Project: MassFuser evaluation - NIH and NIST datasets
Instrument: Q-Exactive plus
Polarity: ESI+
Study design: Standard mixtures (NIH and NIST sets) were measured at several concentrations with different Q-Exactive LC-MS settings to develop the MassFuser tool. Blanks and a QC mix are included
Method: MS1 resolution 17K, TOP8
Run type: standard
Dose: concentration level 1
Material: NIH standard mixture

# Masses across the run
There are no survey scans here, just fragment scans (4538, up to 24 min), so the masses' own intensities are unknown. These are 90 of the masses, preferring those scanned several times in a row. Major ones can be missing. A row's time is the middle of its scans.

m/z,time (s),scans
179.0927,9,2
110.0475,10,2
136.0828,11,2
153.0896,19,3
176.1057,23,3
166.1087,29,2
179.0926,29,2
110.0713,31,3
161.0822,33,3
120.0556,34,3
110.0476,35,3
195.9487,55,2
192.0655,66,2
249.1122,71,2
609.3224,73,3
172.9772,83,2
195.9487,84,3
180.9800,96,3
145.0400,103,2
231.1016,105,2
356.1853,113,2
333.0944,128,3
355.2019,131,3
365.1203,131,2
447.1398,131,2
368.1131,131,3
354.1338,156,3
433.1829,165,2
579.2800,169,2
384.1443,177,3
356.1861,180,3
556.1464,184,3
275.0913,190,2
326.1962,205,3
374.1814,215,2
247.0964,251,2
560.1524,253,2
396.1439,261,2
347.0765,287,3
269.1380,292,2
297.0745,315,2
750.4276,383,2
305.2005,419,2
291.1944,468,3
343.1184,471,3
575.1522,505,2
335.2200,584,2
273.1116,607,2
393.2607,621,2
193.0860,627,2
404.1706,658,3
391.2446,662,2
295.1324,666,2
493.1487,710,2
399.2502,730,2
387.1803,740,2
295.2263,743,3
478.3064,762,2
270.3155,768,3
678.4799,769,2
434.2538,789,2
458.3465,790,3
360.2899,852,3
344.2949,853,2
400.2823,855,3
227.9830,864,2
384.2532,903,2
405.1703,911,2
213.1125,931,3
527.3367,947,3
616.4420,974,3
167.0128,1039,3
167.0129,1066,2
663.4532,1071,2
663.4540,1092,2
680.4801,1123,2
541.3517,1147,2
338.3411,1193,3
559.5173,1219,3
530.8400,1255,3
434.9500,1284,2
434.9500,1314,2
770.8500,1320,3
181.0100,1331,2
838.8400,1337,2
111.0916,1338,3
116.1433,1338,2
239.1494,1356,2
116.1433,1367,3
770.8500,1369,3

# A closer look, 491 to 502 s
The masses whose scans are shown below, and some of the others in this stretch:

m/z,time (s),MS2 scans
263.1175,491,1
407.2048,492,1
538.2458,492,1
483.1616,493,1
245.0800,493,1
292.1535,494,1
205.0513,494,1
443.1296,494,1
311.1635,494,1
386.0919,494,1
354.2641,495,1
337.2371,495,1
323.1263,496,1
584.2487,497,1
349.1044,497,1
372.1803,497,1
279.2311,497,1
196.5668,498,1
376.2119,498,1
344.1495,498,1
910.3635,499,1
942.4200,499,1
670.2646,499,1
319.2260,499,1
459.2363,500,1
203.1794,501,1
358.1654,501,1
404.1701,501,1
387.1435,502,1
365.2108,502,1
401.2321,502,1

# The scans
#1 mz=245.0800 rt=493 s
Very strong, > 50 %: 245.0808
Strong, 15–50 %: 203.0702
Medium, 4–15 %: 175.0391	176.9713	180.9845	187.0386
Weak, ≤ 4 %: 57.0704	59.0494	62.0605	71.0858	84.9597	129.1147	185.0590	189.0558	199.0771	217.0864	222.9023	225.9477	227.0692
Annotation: Losses from the precursor: H2O to 227.0692, C2H2O to 203.0702, C2H4O2 to 185.0590. [M+H-H2O]+ of C14H14O5; probably Khellactone, CC1(C)Oc2ccc3ccc(=O)oc3c2C(O)C1O or a near isomer. Likely class: Coumarins and derivatives.
Chance of each structure for C14H14O5 [M+H-H2O]+: Khellactone, CC1(C)Oc2ccc3ccc(=O)oc3c2C(O)C1O, p=0.30; CC1(C)Oc2c(ccc3ccc(=O)oc23)C(O)C1O, p=0.05; CC1(C)Oc2ccc3c(=O)ccoc3c2C(O)C1O, p=0.04; other, p=0.61

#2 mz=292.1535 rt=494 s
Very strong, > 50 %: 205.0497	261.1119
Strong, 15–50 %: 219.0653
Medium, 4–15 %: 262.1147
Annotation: Losses from the precursor: CH5N to 261.1119. Tentative formulas, best first: C16H22NO4+ 0.61.

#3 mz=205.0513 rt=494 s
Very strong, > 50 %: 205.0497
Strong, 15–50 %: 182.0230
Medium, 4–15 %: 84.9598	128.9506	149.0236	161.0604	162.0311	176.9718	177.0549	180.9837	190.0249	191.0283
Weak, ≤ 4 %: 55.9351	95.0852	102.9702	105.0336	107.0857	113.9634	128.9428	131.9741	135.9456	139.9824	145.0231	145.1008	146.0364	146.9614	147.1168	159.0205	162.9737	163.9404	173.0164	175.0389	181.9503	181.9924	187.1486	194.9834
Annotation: Losses from the precursor: CO2 to 161.0604. Small ions: 107.0857 C8H11+, 95.0852 C7H11+.

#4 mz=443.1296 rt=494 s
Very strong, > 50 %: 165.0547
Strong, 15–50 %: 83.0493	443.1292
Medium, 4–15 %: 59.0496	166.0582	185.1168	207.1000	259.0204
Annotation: Small ions: 83.0493 C5H7O+, 59.0496 C3H7O+. Tentative formulas, best first: C21H24NaO9+ 0.10.

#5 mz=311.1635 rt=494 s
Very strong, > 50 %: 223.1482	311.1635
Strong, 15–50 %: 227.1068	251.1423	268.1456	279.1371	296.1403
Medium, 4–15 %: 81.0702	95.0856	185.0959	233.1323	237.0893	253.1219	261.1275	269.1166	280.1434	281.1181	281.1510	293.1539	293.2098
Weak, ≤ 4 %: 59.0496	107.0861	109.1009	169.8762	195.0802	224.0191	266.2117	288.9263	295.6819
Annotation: Ion formula C20H23O3+; adduct and structure open.

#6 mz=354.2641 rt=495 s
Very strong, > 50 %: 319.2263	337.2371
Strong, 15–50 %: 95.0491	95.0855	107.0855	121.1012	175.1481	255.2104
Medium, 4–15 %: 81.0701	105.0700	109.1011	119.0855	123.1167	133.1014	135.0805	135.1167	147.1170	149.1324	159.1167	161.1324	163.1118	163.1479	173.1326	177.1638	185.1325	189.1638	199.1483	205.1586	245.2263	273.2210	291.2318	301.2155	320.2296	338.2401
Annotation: C20H36NO4+; most likely C20H32O4 as [M+NH4]+. No structure assigned.

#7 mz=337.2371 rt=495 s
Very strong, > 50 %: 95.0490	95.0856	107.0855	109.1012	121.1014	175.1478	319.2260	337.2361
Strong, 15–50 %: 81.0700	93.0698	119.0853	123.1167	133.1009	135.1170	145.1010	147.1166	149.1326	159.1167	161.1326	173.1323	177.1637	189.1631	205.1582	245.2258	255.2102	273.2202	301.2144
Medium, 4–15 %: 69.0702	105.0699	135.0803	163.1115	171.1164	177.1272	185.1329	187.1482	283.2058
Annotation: Elutes with scan 6, and the two masses fit one molecule, C20H32O4, as [M+NH4]+ there and [M+H]+ here. That would make the ion C20H33O4+.

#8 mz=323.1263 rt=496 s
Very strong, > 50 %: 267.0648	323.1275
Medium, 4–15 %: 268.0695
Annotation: [M+H]+ of C20H18O4: Licoflavone A, CC(C)=CCc1cc2c(=O)cc(-c3ccc(O)cc3)oc2cc1O, or an isomer much like it.

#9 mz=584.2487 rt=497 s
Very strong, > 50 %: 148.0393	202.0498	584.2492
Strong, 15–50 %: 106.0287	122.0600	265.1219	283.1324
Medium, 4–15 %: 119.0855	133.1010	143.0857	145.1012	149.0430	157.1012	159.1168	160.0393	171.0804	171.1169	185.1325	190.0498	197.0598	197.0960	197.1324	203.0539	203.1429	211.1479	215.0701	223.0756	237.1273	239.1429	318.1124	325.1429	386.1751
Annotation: [M+H]+, C31H37NO10, CC(=O)OCC1(C)C(OC(C)=O)CCC2(C)C1CC(OC(C)=O)C1(C)Oc3cc(-c4cccnc4)oc(=O)c3C(O)C21, Pyripyropene A [level 2] Stereochemistry is not determined.

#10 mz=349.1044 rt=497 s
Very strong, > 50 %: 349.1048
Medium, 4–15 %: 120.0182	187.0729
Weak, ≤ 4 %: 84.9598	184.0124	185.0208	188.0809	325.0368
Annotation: [M+Na]+, C19H18O5, CC(=CCOc1ccc2ccc(=O)oc2c1)CC1C=C(C)C(=O)O1, 7-[(E)-3-methyl-4-(4-methyl-5-oxo-2H-furan-2-yl)but-2-enoxy]chromen-2-one [level 2] Stereochemistry is not determined.

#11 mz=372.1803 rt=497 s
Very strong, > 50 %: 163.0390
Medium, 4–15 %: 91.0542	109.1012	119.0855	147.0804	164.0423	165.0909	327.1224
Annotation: Ion formula C21H26NO5+; adduct and structure open. Likely class: Coumarins and derivatives.

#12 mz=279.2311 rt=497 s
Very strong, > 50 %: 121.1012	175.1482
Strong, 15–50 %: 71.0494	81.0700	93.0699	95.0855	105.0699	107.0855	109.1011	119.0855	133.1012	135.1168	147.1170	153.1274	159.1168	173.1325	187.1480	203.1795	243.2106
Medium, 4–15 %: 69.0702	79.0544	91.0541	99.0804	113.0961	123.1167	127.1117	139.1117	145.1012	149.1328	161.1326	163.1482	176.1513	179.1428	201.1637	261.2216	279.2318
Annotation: Ion formula C18H31O2+; adduct and structure open.

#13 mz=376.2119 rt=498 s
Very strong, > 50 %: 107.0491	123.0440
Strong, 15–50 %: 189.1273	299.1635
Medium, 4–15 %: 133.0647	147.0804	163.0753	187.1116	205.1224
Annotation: C21H30NO5+; most likely C21H26O5 as [M+NH4]+. No structure assigned. Likely class: Diarylheptanoids.
Chance of each structure for C21H26O5 [M+NH4]+: CC(=O)OC(CCCCc1ccc(O)cc1)CCc1ccc(O)c(O)c1, p=0.47; CC(=O)OC(CCCCc1ccc(O)c(O)c1)CCc1ccc(O)cc1, p=0.10; other, p=0.43

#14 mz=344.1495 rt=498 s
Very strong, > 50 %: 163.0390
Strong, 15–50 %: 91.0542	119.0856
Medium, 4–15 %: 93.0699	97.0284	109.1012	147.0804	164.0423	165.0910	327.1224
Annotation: Comes out with scan 10, and the two masses fit one molecule, C19H18O5, as [M+Na]+ there and [M+NH4]+ here. Without that clue: Tentatively CC(=CCOc1ccc2ccc(=O)oc2c1)CC1C=C(C)C(=O)O1 (C19H18O5, [M+NH4]+). Likely class: Coumarins and derivatives.
Chance of each structure for C19H18O5 [M+NH4]+: CC(=CCOc1ccc2ccc(=O)oc2c1)CC1C=C(C)C(=O)O1, p=0.57; Geiparvarin, CC(=CCOc1ccc2ccc(=O)oc2c1)C1=CC(=O)C(C)(C)O1, p=0.16; CC(=CCOc1ccc2ccc(=O)oc2c1)C(=O)C#CC(C)(C)O, p=0.05; other, p=0.22

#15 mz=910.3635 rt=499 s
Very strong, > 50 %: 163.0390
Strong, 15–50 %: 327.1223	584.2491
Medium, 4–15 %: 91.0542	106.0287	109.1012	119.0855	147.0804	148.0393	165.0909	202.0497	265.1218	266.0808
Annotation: Small ions: 119.0855 C9H11+, 109.1012 C8H13+, 91.0542 C7H7+.

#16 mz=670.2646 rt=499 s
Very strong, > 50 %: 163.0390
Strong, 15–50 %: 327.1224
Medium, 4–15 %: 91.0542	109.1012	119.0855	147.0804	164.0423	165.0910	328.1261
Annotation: Tentatively CC(=CCOc1ccc2ccc(=O)oc2c1)CC1C=C(C)C(=O)O1 (C19H18O5, [2M+NH4]+). This ion alone may not settle the call.

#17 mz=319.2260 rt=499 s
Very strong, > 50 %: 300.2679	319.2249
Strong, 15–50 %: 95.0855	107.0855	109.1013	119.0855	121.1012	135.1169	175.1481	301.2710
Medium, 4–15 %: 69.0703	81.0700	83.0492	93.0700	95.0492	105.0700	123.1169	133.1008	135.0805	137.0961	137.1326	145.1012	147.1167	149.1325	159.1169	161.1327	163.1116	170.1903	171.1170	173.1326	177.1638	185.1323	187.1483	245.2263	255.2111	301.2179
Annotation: Elutes with scan 6, and together they fit one molecule, C20H32O4, as [M+NH4]+ there and [M+H-H2O]+ here. From this scan alone: Losses from the precursor: CH2O2 + H2O to 255.2111. Small ions: 135.1169 C10H15+, 121.1012 C9H13+, 109.1013 C8H13+, 107.0855 C8H11+, 95.0855 C7H11+.

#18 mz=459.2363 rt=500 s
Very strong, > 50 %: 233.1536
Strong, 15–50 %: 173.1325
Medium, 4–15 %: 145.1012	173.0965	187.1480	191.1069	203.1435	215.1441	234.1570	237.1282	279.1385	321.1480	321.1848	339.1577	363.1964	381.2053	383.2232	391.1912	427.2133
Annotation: C26H35O7+; most likely C26H34O7 as [M+H]+. No structure assigned.

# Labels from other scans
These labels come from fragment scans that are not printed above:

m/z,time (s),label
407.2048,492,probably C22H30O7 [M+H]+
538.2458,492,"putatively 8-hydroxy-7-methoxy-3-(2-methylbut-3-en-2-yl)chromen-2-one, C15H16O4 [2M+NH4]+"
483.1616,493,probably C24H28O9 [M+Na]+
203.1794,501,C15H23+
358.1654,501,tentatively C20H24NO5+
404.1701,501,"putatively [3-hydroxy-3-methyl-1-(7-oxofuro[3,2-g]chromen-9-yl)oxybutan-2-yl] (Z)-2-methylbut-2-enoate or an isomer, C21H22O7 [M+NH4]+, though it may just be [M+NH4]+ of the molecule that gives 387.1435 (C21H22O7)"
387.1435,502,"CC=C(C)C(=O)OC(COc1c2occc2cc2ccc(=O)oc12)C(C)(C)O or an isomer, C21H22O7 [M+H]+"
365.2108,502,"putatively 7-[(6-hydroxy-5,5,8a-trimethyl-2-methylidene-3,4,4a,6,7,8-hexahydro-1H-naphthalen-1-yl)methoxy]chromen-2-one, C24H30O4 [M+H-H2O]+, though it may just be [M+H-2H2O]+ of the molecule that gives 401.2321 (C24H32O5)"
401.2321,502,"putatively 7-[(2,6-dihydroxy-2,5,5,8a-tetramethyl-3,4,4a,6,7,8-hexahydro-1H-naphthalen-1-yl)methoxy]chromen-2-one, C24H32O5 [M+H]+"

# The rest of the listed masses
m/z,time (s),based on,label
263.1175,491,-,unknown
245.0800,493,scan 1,"likely Khellactone or an isomer, C14H14O5 [M+H-H2O]+"
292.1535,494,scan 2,unknown
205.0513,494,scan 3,unknown
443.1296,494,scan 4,unknown
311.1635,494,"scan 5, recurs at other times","C20H23O3+ (perhaps background, or a peak's tail)"
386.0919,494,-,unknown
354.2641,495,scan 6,probably C20H32O4 [M+NH4]+
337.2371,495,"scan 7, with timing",probably [M+H]+ of the molecule that gives 354.2641 (C20H32O4)
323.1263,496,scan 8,"Licoflavone A or an isomer, C20H18O4 [M+H]+"
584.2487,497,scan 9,"putatively Pyripyropene A, C31H37NO10 [M+H]+"
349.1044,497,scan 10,"putatively 7-[(E)-3-methyl-4-(4-methyl-5-oxo-2H-furan-2-yl)but-2-enoxy]chromen-2-one, C19H18O5 [M+Na]+"
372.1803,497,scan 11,C21H26NO5+
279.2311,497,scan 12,C18H31O2+
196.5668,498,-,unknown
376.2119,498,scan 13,probably C21H26O5 [M+NH4]+
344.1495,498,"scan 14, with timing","tentatively CC(=CCOc1ccc2ccc(=O)oc2c1)CC1C=C(C)C(=O)O1, C19H18O5 [M+NH4]+, though it may just be [M+NH4]+ of the molecule that gives 349.1044 (C19H18O5)"
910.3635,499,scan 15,unknown
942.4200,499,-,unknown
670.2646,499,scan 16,"tentatively CC(=CCOc1ccc2ccc(=O)oc2c1)CC1C=C(C)C(=O)O1, C19H18O5 [2M+NH4]+"
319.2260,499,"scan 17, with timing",probably [M+H-H2O]+ of the molecule that gives 354.2641 (C20H32O4)
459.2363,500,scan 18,probably C26H34O7 [M+H]+

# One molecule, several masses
- At 495 s, 3 masses probably come from one molecule, C20H32O4: 354.2641 [M+NH4]+, 337.2371 [M+H]+ and 319.2260 [M+H-H2O]+.